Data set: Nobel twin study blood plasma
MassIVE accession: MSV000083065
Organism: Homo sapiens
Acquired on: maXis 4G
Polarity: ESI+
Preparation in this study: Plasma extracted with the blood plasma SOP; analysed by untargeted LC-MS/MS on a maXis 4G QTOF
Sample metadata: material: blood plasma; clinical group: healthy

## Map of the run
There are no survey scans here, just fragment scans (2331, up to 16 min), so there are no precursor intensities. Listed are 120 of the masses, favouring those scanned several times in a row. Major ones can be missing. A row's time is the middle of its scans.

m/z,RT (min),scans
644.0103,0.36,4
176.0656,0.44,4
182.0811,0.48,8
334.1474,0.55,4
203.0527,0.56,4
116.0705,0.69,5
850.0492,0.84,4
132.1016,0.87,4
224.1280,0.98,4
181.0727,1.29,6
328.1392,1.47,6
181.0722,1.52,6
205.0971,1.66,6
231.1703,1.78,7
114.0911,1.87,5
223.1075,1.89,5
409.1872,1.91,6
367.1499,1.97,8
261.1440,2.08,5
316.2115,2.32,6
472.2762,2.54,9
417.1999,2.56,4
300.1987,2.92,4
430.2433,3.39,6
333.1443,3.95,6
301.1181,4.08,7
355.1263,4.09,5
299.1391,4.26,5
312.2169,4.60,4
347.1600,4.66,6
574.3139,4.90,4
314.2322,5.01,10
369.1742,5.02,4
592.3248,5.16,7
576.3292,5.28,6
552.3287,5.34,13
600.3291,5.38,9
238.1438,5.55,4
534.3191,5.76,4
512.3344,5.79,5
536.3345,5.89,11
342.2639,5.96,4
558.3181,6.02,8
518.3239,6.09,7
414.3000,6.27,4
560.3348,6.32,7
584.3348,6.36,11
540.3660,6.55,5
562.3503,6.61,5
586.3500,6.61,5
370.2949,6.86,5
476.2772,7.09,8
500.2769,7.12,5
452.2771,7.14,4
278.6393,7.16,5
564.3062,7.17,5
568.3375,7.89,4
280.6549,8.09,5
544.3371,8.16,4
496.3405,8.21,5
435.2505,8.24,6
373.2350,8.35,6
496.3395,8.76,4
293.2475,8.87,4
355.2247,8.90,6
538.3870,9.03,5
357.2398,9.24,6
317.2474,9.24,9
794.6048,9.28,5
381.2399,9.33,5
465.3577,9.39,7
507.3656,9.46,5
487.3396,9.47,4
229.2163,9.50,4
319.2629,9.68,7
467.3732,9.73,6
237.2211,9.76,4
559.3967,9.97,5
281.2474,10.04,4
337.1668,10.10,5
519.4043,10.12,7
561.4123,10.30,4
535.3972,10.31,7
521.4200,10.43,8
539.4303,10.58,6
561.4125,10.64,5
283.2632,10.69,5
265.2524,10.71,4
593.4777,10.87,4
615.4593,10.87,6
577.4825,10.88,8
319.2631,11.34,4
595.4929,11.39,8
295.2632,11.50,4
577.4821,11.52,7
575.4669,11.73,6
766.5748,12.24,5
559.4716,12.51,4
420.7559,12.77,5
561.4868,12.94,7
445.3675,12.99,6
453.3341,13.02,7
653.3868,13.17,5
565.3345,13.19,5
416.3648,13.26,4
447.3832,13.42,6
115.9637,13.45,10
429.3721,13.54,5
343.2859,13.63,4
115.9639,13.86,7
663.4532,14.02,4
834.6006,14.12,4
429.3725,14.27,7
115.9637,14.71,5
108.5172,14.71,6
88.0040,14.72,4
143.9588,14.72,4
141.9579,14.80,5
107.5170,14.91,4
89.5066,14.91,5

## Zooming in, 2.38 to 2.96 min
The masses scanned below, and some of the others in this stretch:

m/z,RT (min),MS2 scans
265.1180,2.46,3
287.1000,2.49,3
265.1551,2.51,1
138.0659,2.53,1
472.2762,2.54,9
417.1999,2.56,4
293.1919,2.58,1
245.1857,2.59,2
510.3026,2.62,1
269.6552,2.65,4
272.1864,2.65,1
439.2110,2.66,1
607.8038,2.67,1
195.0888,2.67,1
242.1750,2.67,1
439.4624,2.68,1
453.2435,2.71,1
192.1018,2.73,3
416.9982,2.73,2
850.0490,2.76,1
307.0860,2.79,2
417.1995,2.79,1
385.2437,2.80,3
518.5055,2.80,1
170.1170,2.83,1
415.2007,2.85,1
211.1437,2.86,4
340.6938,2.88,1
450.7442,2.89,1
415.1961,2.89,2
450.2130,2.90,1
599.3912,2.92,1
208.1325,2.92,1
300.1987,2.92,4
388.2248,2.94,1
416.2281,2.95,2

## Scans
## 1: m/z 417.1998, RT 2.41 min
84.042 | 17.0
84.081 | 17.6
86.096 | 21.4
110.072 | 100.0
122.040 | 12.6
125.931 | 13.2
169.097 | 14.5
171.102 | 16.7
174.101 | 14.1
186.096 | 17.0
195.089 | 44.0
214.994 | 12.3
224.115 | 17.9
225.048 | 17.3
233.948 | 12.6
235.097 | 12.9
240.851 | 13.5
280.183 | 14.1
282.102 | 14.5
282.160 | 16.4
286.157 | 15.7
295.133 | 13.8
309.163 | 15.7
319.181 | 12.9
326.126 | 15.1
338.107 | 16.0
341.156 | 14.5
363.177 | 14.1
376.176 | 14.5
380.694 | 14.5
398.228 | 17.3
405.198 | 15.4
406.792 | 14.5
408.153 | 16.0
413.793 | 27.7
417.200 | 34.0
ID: Low-mass fragments fit 171.102 C9H15O3+, 169.097 C8H13N2O2+, 110.072 C5H8N3+, 86.096 C5H12N+, 84.081 C5H10N+. Formula: undetermined. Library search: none.

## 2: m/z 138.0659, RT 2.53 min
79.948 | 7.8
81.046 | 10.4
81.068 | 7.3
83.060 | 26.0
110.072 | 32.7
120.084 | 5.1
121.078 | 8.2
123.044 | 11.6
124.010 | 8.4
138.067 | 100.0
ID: Composition C6H8N3O+; not identified further.

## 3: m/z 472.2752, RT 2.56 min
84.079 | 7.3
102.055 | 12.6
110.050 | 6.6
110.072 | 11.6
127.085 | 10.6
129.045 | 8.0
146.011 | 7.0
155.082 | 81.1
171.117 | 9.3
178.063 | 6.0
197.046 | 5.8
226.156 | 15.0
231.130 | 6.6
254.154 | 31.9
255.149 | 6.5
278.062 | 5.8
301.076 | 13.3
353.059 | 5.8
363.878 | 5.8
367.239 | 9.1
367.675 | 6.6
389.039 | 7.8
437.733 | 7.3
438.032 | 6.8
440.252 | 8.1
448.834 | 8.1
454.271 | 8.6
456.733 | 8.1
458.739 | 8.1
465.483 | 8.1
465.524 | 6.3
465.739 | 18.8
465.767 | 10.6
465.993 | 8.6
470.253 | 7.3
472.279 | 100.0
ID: Low-mass fragments fit 171.117 C13H15+, 129.045 C8H5N2+, 110.072 C5H8N3+, 102.055 C4H8NO2+. Formula: undetermined. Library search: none.

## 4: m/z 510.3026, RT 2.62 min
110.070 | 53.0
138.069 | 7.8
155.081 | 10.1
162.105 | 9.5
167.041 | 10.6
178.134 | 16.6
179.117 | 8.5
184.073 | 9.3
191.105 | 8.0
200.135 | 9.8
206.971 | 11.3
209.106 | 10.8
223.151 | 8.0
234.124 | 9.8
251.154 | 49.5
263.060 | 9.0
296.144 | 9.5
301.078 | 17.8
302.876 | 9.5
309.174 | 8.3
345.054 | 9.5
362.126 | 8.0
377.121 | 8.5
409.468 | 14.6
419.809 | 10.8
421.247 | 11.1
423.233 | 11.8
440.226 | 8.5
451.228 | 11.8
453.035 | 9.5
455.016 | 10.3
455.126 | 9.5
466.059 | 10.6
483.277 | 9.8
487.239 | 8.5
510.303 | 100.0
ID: Precursor loses C3H9N to 451.228. Low-mass fragments fit 155.081 C7H11N2O2+. Formula: undetermined. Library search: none.

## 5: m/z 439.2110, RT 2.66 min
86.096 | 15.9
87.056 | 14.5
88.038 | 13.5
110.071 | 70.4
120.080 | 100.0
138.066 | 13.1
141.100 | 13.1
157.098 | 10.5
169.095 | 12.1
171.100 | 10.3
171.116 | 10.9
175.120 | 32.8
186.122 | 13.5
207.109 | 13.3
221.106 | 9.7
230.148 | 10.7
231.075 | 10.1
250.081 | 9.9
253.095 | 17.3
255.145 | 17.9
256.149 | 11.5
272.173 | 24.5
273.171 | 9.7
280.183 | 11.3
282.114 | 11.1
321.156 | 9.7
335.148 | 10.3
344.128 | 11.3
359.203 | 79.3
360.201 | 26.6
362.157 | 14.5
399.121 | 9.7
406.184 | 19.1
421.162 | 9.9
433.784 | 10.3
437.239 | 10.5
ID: Low-mass fragments fit 171.116 C13H15+, 138.066 C6H8N3O+, 120.080 C8H10N+, 110.071 C5H8N3+. Formula: undetermined. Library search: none.

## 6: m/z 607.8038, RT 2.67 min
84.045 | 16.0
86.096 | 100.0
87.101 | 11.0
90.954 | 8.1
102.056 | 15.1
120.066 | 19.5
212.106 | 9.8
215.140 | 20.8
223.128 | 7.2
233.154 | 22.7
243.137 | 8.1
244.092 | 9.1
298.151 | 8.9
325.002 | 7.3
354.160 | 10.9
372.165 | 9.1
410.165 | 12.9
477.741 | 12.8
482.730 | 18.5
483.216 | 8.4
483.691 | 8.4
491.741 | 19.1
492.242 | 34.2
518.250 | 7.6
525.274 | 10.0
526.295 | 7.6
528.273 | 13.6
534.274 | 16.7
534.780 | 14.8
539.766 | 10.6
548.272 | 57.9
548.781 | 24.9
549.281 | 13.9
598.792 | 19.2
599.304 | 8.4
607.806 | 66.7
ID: Low-mass fragments fit 86.096 C5H12N+, 84.045 C4H6NO+. Formula: undetermined. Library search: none.

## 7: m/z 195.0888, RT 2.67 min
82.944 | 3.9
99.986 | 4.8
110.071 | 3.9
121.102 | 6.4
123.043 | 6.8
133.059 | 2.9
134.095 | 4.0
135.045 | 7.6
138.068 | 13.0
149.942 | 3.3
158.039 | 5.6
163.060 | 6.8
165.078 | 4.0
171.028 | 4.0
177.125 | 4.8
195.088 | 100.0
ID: Precursor loses CH2O to 165.078. Low-mass fragments fit 110.071 C5H8N3+. Formula: undetermined. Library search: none.

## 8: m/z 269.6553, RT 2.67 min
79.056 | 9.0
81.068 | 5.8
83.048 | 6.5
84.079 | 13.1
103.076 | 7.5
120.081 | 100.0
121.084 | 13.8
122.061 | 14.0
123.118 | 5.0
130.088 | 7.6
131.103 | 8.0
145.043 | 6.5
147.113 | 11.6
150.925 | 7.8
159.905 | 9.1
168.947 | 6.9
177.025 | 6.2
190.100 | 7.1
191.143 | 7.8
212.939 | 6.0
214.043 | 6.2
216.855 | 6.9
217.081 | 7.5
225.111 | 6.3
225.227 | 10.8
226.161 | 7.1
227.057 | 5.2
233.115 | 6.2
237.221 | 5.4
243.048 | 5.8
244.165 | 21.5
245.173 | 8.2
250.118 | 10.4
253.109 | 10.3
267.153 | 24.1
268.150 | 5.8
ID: Formula: undetermined. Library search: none.

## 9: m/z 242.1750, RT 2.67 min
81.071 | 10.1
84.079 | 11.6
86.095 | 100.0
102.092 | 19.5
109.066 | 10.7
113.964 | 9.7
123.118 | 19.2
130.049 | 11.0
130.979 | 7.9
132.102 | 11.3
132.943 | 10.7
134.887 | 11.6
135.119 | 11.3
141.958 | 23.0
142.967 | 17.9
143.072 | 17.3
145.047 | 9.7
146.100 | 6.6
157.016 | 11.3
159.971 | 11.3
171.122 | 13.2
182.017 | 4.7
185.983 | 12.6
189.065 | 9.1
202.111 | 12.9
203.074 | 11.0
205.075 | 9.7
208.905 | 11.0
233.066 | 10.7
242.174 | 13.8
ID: Ion C13H24NO3+, likely [M+H]+ of C13H23NO3; structure open.

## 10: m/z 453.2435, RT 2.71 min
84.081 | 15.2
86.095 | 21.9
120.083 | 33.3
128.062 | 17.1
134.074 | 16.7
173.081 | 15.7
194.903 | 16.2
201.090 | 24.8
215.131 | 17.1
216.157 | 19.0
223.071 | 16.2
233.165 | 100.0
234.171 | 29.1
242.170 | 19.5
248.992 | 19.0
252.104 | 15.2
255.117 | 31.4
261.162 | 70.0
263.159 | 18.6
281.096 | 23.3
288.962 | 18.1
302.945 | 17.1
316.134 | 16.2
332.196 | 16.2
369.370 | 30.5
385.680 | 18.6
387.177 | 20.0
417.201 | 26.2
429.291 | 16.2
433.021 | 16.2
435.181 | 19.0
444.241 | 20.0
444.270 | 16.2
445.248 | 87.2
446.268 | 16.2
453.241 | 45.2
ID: Low-mass fragments fit 173.081 C8H13O4+, 84.081 C5H10N+. Formula: undetermined. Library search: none.

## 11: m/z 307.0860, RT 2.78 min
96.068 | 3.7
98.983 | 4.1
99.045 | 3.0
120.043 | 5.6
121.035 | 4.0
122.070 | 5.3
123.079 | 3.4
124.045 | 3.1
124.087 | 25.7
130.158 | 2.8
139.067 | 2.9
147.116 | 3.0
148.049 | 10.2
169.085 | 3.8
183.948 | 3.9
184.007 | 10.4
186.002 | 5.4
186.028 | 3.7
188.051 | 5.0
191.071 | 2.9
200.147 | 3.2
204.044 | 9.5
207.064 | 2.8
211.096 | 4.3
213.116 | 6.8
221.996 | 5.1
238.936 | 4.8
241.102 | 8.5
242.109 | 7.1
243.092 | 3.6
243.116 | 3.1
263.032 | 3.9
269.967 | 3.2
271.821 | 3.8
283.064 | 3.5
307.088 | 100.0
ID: Low-mass fragments fit 124.087 C6H10N3+. Formula: undetermined. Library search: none.

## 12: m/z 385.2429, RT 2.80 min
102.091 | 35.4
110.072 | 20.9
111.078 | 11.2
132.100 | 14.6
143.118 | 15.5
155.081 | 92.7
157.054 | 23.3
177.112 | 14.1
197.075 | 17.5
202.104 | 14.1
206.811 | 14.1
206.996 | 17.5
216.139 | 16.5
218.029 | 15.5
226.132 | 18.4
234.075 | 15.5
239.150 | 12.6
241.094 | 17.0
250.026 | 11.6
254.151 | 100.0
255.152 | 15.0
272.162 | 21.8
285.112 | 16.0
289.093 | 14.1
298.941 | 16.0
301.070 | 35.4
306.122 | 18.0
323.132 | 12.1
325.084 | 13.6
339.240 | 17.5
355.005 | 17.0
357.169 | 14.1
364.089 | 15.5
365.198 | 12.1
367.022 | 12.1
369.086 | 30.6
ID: Low-mass fragments fit 155.081 C7H11N2O2+, 143.118 C7H15N2O+. Formula: undetermined. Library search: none.

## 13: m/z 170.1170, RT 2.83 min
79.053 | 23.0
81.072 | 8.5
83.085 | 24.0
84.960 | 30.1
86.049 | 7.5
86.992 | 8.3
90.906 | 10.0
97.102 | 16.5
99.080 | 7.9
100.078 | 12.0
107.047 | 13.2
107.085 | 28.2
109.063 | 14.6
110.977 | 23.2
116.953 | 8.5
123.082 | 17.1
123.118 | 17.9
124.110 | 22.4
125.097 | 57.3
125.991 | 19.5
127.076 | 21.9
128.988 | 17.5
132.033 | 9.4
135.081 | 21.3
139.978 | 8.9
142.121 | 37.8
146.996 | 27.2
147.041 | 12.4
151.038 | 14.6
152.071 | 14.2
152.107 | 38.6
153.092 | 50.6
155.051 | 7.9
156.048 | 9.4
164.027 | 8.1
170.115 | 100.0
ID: Precursor loses H2O to 152.107, CH2O2 to 124.110, C3H9NO2 to 79.053. Low-mass fragments fit 107.085 C8H11+, 83.085 C6H11+. Formula: undetermined. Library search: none.

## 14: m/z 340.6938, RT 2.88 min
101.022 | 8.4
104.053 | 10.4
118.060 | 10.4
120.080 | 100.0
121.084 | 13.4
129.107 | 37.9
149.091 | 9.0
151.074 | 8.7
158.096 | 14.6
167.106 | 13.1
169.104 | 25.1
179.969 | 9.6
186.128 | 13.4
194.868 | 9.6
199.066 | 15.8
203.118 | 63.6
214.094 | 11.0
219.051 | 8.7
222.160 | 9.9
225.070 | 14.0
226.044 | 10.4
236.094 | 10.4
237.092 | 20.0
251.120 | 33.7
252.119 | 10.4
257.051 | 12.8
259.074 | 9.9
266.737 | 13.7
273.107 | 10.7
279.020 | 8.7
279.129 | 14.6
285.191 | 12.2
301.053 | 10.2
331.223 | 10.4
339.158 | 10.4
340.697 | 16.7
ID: Low-mass fragments fit 120.080 C8H10N+. Formula: undetermined. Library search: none.

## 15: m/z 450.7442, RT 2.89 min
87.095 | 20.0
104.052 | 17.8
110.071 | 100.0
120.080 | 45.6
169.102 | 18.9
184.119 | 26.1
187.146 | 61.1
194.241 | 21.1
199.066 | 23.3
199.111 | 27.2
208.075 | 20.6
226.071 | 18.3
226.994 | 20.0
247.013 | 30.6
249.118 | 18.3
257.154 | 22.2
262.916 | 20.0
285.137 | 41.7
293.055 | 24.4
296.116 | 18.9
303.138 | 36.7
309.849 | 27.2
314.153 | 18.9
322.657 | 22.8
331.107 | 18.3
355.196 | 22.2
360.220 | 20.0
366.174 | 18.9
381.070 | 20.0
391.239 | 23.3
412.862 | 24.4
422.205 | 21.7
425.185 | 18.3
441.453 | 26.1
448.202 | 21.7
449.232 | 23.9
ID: Low-mass fragments fit 120.080 C8H10N+, 110.071 C5H8N3+. Formula: undetermined. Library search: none.

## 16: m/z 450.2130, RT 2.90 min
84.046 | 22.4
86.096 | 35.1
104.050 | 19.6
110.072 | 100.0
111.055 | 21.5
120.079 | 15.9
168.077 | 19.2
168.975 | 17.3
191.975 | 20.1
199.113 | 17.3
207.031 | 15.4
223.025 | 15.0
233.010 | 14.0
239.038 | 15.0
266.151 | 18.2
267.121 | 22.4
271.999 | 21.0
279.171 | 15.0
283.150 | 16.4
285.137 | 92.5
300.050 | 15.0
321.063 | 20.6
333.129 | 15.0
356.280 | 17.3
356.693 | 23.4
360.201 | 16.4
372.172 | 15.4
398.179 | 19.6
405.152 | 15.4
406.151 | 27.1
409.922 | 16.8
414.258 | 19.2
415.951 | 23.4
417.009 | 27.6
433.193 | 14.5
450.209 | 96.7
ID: Low-mass fragments fit 111.055 C5H7N2O+, 104.050 C7H6N+, 86.096 C5H12N+. Formula: undetermined. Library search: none.

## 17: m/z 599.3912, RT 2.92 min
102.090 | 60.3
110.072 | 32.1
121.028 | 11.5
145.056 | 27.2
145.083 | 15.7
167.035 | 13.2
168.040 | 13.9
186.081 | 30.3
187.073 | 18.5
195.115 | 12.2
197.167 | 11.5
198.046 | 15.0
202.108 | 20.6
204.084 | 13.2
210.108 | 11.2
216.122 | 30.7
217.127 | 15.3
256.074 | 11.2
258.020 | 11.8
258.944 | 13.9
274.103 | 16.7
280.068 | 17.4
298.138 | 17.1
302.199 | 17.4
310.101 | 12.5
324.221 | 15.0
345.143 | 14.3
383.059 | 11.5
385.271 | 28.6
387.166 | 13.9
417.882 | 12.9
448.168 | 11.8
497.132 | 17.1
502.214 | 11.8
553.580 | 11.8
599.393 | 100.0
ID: Low-mass fragments fit 168.040 C6H6N3O3+, 121.028 C7H5O2+, 110.072 C5H8N3+. Formula: undetermined. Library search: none.

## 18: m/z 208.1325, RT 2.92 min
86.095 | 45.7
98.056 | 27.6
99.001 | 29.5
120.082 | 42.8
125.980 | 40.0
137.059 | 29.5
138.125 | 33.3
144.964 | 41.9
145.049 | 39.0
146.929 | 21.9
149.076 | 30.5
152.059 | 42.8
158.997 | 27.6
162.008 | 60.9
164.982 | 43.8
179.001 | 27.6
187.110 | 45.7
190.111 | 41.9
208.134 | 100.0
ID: Composition C12H18NO2+; not identified further. This scan alone may not settle the call. Some main peaks are unassigned, so the spectrum may be mixed.

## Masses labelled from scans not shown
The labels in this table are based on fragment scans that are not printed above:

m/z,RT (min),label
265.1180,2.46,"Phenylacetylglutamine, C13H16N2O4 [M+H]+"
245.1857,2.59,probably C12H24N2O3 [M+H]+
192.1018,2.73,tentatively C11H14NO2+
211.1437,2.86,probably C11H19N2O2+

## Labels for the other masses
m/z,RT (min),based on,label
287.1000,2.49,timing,probably [M+Na]+ of the molecule that gives 265.1180 (Phenylacetylglutamine)
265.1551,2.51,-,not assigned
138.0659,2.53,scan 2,probably C6H8N3O+
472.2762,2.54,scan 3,not assigned
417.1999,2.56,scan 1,not assigned
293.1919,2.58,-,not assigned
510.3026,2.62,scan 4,not assigned
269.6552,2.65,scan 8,not assigned
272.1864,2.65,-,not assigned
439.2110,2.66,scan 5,not assigned
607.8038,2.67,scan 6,not assigned
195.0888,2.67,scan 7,not assigned
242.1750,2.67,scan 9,probably C13H23NO3 [M+H]+
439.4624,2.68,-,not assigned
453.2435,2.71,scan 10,not assigned
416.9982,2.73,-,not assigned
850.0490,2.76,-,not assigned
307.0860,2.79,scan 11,not assigned
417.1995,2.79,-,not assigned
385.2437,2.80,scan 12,not assigned
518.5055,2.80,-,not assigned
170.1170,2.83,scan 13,not assigned
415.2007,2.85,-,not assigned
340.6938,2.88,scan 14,not assigned
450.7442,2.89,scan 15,not assigned
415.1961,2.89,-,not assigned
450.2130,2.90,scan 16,not assigned
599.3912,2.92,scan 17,not assigned
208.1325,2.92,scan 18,probably C12H18NO2+ (the spectrum may be mixed)
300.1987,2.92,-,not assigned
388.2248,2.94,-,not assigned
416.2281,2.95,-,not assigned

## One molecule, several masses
- At 2.46 min, 2 masses probably come from one molecule, Phenylacetylglutamine (C13H16N2O4): 265.1180 [M+H]+ and 287.1000 [M+Na]+.